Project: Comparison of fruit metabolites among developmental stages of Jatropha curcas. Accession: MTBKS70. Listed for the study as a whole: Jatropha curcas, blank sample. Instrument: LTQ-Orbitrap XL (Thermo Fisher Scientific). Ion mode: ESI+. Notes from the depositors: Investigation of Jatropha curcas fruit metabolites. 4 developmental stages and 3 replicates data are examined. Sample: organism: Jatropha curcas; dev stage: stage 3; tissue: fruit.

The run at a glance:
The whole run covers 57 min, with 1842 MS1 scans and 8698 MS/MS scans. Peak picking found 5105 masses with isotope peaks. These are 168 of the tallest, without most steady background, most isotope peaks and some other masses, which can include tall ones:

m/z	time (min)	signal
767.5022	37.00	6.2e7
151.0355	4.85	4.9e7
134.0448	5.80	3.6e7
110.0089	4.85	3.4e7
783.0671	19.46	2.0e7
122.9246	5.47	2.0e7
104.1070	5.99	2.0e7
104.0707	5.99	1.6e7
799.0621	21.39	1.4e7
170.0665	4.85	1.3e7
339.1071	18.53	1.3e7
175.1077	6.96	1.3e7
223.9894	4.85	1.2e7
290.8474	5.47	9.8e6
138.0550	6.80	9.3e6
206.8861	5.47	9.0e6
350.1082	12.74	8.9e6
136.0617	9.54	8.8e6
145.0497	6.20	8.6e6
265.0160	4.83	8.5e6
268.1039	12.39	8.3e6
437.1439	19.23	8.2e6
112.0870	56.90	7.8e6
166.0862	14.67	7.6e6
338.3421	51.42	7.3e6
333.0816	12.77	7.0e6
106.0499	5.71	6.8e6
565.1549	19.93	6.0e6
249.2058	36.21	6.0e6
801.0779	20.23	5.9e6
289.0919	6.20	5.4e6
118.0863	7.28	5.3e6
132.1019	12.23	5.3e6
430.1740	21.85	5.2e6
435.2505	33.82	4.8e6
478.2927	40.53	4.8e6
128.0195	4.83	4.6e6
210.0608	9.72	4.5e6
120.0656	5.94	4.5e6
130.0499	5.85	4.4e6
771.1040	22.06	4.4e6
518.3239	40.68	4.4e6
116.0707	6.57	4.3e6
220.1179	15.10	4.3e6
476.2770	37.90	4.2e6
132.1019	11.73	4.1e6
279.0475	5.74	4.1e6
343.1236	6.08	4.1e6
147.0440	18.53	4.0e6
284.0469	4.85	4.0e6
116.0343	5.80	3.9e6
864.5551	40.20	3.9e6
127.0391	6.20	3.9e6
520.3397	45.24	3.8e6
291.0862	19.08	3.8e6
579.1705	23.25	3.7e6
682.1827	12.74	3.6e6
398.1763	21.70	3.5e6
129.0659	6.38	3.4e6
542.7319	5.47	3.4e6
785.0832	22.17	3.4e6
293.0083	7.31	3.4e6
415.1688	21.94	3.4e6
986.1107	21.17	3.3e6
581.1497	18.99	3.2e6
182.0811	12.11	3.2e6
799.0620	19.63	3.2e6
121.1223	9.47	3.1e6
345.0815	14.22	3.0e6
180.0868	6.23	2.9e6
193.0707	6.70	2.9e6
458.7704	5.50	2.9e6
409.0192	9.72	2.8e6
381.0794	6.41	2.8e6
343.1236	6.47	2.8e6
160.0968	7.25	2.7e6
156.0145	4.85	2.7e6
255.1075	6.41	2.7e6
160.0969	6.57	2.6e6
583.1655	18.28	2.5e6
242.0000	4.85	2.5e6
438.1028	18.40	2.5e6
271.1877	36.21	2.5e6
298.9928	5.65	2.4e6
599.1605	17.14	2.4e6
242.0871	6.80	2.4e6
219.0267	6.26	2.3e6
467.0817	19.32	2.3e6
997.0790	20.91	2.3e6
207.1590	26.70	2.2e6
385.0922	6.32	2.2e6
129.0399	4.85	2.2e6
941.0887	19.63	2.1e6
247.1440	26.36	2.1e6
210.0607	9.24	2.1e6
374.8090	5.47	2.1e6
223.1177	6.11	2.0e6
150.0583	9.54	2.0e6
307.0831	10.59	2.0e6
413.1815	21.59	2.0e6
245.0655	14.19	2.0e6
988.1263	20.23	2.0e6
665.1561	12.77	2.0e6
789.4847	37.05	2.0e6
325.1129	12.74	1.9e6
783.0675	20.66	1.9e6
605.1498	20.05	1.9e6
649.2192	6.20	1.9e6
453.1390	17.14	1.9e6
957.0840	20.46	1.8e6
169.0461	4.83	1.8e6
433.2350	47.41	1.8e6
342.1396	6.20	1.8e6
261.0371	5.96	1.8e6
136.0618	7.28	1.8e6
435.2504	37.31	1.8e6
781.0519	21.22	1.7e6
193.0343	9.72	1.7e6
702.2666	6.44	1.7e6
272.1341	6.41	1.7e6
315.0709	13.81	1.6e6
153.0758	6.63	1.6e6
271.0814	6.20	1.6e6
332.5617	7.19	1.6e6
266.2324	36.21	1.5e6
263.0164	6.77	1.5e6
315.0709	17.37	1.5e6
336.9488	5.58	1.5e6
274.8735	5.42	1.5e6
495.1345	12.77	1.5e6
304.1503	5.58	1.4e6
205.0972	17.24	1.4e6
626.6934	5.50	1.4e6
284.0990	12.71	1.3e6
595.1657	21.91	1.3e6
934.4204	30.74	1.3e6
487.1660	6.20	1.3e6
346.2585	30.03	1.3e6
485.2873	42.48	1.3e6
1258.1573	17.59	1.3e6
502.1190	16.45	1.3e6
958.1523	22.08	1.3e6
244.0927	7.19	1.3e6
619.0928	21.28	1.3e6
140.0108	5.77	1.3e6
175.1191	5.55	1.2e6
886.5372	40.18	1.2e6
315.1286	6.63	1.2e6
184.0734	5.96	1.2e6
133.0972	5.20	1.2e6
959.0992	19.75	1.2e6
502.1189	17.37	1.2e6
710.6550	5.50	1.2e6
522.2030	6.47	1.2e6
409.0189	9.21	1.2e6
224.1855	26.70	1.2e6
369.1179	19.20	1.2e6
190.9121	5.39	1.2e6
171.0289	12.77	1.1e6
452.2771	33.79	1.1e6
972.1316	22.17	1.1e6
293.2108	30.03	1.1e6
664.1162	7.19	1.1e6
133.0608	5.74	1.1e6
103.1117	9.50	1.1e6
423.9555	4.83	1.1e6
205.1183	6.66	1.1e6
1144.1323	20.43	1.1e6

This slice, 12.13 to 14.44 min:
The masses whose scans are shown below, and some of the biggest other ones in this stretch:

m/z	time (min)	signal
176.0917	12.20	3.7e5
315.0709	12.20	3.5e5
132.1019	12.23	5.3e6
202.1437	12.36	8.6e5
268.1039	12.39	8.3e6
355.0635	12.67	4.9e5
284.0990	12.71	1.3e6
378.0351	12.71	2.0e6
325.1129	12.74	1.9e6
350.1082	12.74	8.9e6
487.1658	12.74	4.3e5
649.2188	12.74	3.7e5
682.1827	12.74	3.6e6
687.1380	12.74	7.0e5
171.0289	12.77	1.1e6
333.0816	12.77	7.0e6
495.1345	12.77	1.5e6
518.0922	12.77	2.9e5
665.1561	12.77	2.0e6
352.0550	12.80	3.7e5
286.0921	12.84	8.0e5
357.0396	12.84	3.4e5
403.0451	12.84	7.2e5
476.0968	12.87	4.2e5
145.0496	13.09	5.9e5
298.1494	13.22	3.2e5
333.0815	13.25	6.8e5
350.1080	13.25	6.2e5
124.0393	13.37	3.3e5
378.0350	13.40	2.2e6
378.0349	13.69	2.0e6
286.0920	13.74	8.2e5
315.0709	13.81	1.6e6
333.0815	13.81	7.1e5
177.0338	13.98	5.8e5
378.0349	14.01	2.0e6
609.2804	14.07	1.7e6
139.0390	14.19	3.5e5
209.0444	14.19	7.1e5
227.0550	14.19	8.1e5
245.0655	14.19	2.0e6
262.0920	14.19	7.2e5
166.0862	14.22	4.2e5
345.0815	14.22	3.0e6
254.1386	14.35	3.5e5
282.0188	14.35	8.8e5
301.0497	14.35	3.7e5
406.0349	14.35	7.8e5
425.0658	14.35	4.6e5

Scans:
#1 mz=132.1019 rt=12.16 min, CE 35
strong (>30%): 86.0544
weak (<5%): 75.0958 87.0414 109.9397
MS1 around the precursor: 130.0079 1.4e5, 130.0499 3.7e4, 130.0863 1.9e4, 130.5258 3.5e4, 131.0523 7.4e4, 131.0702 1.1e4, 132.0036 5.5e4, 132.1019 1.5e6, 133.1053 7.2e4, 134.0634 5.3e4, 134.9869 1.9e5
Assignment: Ion formula probably C6H14NO2+. Some main peaks are unassigned, so the spectrum may be mixed.

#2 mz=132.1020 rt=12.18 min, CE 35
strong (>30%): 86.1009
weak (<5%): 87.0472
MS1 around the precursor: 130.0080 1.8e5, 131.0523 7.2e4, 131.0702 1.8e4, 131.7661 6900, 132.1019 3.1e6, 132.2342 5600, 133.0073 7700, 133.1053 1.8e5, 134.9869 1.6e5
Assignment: The ion is C6H14NO2+. Some main peaks are unassigned, so the spectrum may be mixed.

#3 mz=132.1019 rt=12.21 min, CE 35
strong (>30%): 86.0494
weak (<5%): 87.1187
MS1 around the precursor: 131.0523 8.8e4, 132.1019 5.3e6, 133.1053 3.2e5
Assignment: The ion is C6H14NO2+. This scan alone may not settle the call. Some main peaks are unassigned, so the spectrum may be mixed.

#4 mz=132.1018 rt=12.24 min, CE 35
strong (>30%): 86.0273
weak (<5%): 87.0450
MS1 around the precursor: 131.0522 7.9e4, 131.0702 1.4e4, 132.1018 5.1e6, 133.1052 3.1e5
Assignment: Ion formula probably C6H14NO2+. Some main peaks are unassigned, so the spectrum may be mixed.

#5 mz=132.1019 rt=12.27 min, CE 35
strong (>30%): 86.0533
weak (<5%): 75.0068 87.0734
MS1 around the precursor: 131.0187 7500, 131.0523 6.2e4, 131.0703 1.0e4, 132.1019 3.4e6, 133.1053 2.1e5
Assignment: Ion formula probably C6H14NO2+. Some main peaks are unassigned, so the spectrum may be mixed.

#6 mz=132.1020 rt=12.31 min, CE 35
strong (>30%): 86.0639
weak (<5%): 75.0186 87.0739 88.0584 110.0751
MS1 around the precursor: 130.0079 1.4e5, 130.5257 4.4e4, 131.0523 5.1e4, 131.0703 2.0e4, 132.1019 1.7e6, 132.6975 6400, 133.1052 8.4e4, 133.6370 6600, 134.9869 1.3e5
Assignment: Ion formula probably C6H14NO2+. Some main peaks are unassigned, so the spectrum may be mixed.

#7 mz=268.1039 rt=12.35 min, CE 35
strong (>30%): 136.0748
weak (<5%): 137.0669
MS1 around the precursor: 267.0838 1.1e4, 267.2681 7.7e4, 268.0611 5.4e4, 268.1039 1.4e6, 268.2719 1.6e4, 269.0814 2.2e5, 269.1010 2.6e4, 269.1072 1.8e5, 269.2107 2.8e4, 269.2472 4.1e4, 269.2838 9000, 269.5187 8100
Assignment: [M+H]+ of C10H13N5O4, probably Adenosine, Nc1ncnc2c1ncn2C1OC(CO)C(O)C1O. This scan alone may not settle the call. (p = 0.70).
Peak assignments: 136.0748: C8H10NO+
Structure candidates for C10H13N5O4 [M+H]+, most likely first: Adenosine, Nc1ncnc2c1ncn2C1OC(CO)C(O)C1O (0.70); other (0.30)

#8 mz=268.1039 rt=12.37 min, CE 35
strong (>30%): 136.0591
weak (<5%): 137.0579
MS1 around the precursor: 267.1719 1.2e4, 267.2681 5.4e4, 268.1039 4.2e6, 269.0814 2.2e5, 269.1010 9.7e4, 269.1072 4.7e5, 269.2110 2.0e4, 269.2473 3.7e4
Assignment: [M+H]+ of C10H13N5O4, probably Adenosine, Nc1ncnc2c1ncn2C1OC(CO)C(O)C1O. (p = 0.75).
Structure candidates for C10H13N5O4 [M+H]+, most likely first: Adenosine, Nc1ncnc2c1ncn2C1OC(CO)C(O)C1O (0.75); other (0.25)

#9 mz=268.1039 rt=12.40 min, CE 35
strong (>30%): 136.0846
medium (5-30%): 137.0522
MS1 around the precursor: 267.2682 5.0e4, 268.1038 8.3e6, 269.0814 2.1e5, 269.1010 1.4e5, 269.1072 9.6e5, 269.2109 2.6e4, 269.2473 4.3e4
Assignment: The ion is C10H14N5O4+. This scan alone may not settle the call.

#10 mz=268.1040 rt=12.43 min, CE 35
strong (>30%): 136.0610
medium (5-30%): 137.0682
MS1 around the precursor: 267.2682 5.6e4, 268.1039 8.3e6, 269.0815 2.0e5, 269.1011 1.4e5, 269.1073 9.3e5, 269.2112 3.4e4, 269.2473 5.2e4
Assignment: Tentatively Adenosine, Nc1ncnc2c1ncn2C1OC(CO)C(O)C1O or a related isomer (C10H13N5O4, [M+H]+). (p = 0.62).
Structure candidates for C10H13N5O4 [M+H]+, most likely first: Adenosine, Nc1ncnc2c1ncn2C1OC(CO)C(O)C1O (0.44); other (0.56)

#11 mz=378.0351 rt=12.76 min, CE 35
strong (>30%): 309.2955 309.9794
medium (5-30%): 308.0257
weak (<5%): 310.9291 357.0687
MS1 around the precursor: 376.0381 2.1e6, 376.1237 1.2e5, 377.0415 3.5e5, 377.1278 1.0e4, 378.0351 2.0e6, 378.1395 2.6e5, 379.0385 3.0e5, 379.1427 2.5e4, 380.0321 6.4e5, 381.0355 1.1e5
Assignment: Likely inorganic or metal-containing ion. This scan alone may not settle the call. (p = 0.78)

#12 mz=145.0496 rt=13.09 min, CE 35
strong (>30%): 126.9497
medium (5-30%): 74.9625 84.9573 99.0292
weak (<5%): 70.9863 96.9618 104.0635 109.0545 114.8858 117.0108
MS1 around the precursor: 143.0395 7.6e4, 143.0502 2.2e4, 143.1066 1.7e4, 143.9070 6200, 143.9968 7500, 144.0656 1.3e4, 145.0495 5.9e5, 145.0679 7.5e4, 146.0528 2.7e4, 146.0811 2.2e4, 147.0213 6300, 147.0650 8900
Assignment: Ion formula probably C6H9O4+. Some main peaks are unassigned, so the spectrum may be mixed.

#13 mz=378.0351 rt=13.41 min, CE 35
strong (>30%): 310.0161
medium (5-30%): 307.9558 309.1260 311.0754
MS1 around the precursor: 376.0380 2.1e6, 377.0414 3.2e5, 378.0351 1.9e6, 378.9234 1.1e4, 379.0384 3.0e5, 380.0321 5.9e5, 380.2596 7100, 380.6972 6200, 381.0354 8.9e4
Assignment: Likely inorganic or metal-containing ion. This scan alone may not settle the call. (p = 0.78)

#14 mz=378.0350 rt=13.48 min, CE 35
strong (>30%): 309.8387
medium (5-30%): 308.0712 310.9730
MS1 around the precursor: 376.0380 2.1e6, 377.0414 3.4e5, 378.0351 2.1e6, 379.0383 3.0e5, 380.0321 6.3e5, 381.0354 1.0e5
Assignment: Likely inorganic or metal-containing ion. This scan alone may not settle the call. (p = 0.78)

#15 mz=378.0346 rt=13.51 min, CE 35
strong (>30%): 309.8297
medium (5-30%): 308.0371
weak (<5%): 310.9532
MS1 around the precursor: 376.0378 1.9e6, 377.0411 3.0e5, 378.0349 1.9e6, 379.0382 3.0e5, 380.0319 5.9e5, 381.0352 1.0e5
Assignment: Likely inorganic or metal-containing ion. This scan alone may not settle the call. (p = 0.78)

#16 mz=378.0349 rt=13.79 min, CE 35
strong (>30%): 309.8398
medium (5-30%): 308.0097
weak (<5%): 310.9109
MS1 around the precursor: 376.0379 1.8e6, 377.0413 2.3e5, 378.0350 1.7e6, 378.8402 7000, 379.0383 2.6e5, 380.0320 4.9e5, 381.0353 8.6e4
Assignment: Likely inorganic or metal-containing ion. This scan alone may not settle the call. (p = 0.78)

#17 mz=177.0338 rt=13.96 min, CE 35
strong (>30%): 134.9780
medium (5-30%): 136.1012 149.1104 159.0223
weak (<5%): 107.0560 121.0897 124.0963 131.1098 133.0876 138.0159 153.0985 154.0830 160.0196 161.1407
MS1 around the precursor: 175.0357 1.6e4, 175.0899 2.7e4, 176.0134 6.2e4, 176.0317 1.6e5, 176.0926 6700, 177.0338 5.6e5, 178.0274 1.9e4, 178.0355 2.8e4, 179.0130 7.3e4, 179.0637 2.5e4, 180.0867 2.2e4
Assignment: Likely inorganic or metal-containing ion. This scan alone may not settle the call. (p = 0.78)

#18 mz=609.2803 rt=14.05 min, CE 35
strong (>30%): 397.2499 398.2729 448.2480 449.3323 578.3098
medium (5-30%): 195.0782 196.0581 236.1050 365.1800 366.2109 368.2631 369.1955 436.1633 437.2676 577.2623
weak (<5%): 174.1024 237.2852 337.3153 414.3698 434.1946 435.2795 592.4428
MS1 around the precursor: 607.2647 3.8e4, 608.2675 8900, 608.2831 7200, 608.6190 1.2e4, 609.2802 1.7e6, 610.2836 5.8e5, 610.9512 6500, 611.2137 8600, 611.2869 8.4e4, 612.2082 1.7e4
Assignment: Ion formula probably C33H41N2O9+. This scan alone may not settle the call. (p = 0.88).
Peak assignments: 448.2480: C28H34NO4+; 369.1955: C25H25N2O+; 366.2109: C16H32NO8+; 365.1800: C16H29O9+; 195.0782: C9H11N2O3+

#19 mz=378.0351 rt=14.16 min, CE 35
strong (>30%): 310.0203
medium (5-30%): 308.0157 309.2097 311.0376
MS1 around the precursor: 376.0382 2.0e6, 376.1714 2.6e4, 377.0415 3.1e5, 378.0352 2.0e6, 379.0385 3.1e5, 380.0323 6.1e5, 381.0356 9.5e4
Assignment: Likely inorganic or metal-containing ion. This scan alone may not settle the call. (p = 0.78)

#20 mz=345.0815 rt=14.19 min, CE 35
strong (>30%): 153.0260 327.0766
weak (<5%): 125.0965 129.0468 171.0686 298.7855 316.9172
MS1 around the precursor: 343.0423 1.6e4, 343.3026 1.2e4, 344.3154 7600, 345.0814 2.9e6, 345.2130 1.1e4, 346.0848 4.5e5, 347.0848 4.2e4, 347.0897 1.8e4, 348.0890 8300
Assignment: The ion is C14H17O10+. This scan alone may not settle the call. Some main peaks are unassigned, so the spectrum may be mixed.

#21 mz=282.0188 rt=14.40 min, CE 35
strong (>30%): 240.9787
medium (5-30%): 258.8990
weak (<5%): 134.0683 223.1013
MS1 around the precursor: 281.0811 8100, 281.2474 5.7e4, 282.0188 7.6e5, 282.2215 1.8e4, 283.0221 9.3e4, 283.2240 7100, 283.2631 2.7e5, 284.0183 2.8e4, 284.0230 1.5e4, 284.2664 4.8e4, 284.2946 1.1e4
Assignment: Likely inorganic or metal-containing ion. (p = 0.65)

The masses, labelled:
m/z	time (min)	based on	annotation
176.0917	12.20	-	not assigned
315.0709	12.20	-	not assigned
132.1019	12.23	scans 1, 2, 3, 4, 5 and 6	tentatively C6H14NO2+ (the spectrum may be mixed)
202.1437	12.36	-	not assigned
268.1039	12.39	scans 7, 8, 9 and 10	likely Adenosine, C10H13N5O4 [M+H]+
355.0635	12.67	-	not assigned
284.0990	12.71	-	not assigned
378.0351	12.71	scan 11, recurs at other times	probably an inorganic or metal-containing ion (perhaps background, or a peak's tail)
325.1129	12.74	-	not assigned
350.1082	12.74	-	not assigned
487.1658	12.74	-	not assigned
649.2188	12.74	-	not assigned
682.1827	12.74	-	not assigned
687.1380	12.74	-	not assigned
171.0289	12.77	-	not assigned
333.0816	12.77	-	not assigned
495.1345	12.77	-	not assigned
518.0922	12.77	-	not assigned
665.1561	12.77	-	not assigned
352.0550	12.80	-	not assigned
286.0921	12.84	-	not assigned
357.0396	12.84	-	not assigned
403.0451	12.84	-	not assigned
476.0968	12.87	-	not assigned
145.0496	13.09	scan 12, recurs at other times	tentatively C6H9O4+ (the spectrum may be mixed) (perhaps background, or a peak's tail)
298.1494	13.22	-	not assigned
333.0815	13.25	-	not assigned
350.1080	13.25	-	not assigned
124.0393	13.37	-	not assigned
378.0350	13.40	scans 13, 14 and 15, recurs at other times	probably an inorganic or metal-containing ion (perhaps background, or a peak's tail)
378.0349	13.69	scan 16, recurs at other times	probably an inorganic or metal-containing ion (perhaps background, or a peak's tail)
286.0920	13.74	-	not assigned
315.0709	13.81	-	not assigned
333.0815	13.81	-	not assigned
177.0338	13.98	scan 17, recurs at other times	probably an inorganic or metal-containing ion (perhaps background, or a peak's tail)
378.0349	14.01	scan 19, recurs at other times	probably an inorganic or metal-containing ion (perhaps background, or a peak's tail)
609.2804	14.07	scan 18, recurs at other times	tentatively C33H41N2O9+ (perhaps background, or a peak's tail)
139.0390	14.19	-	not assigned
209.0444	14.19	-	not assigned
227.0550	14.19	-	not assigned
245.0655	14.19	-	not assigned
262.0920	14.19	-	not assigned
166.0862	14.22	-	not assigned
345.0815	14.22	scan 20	probably C14H17O10+ (the spectrum may be mixed)
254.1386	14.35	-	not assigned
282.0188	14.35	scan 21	probably an inorganic or metal-containing ion
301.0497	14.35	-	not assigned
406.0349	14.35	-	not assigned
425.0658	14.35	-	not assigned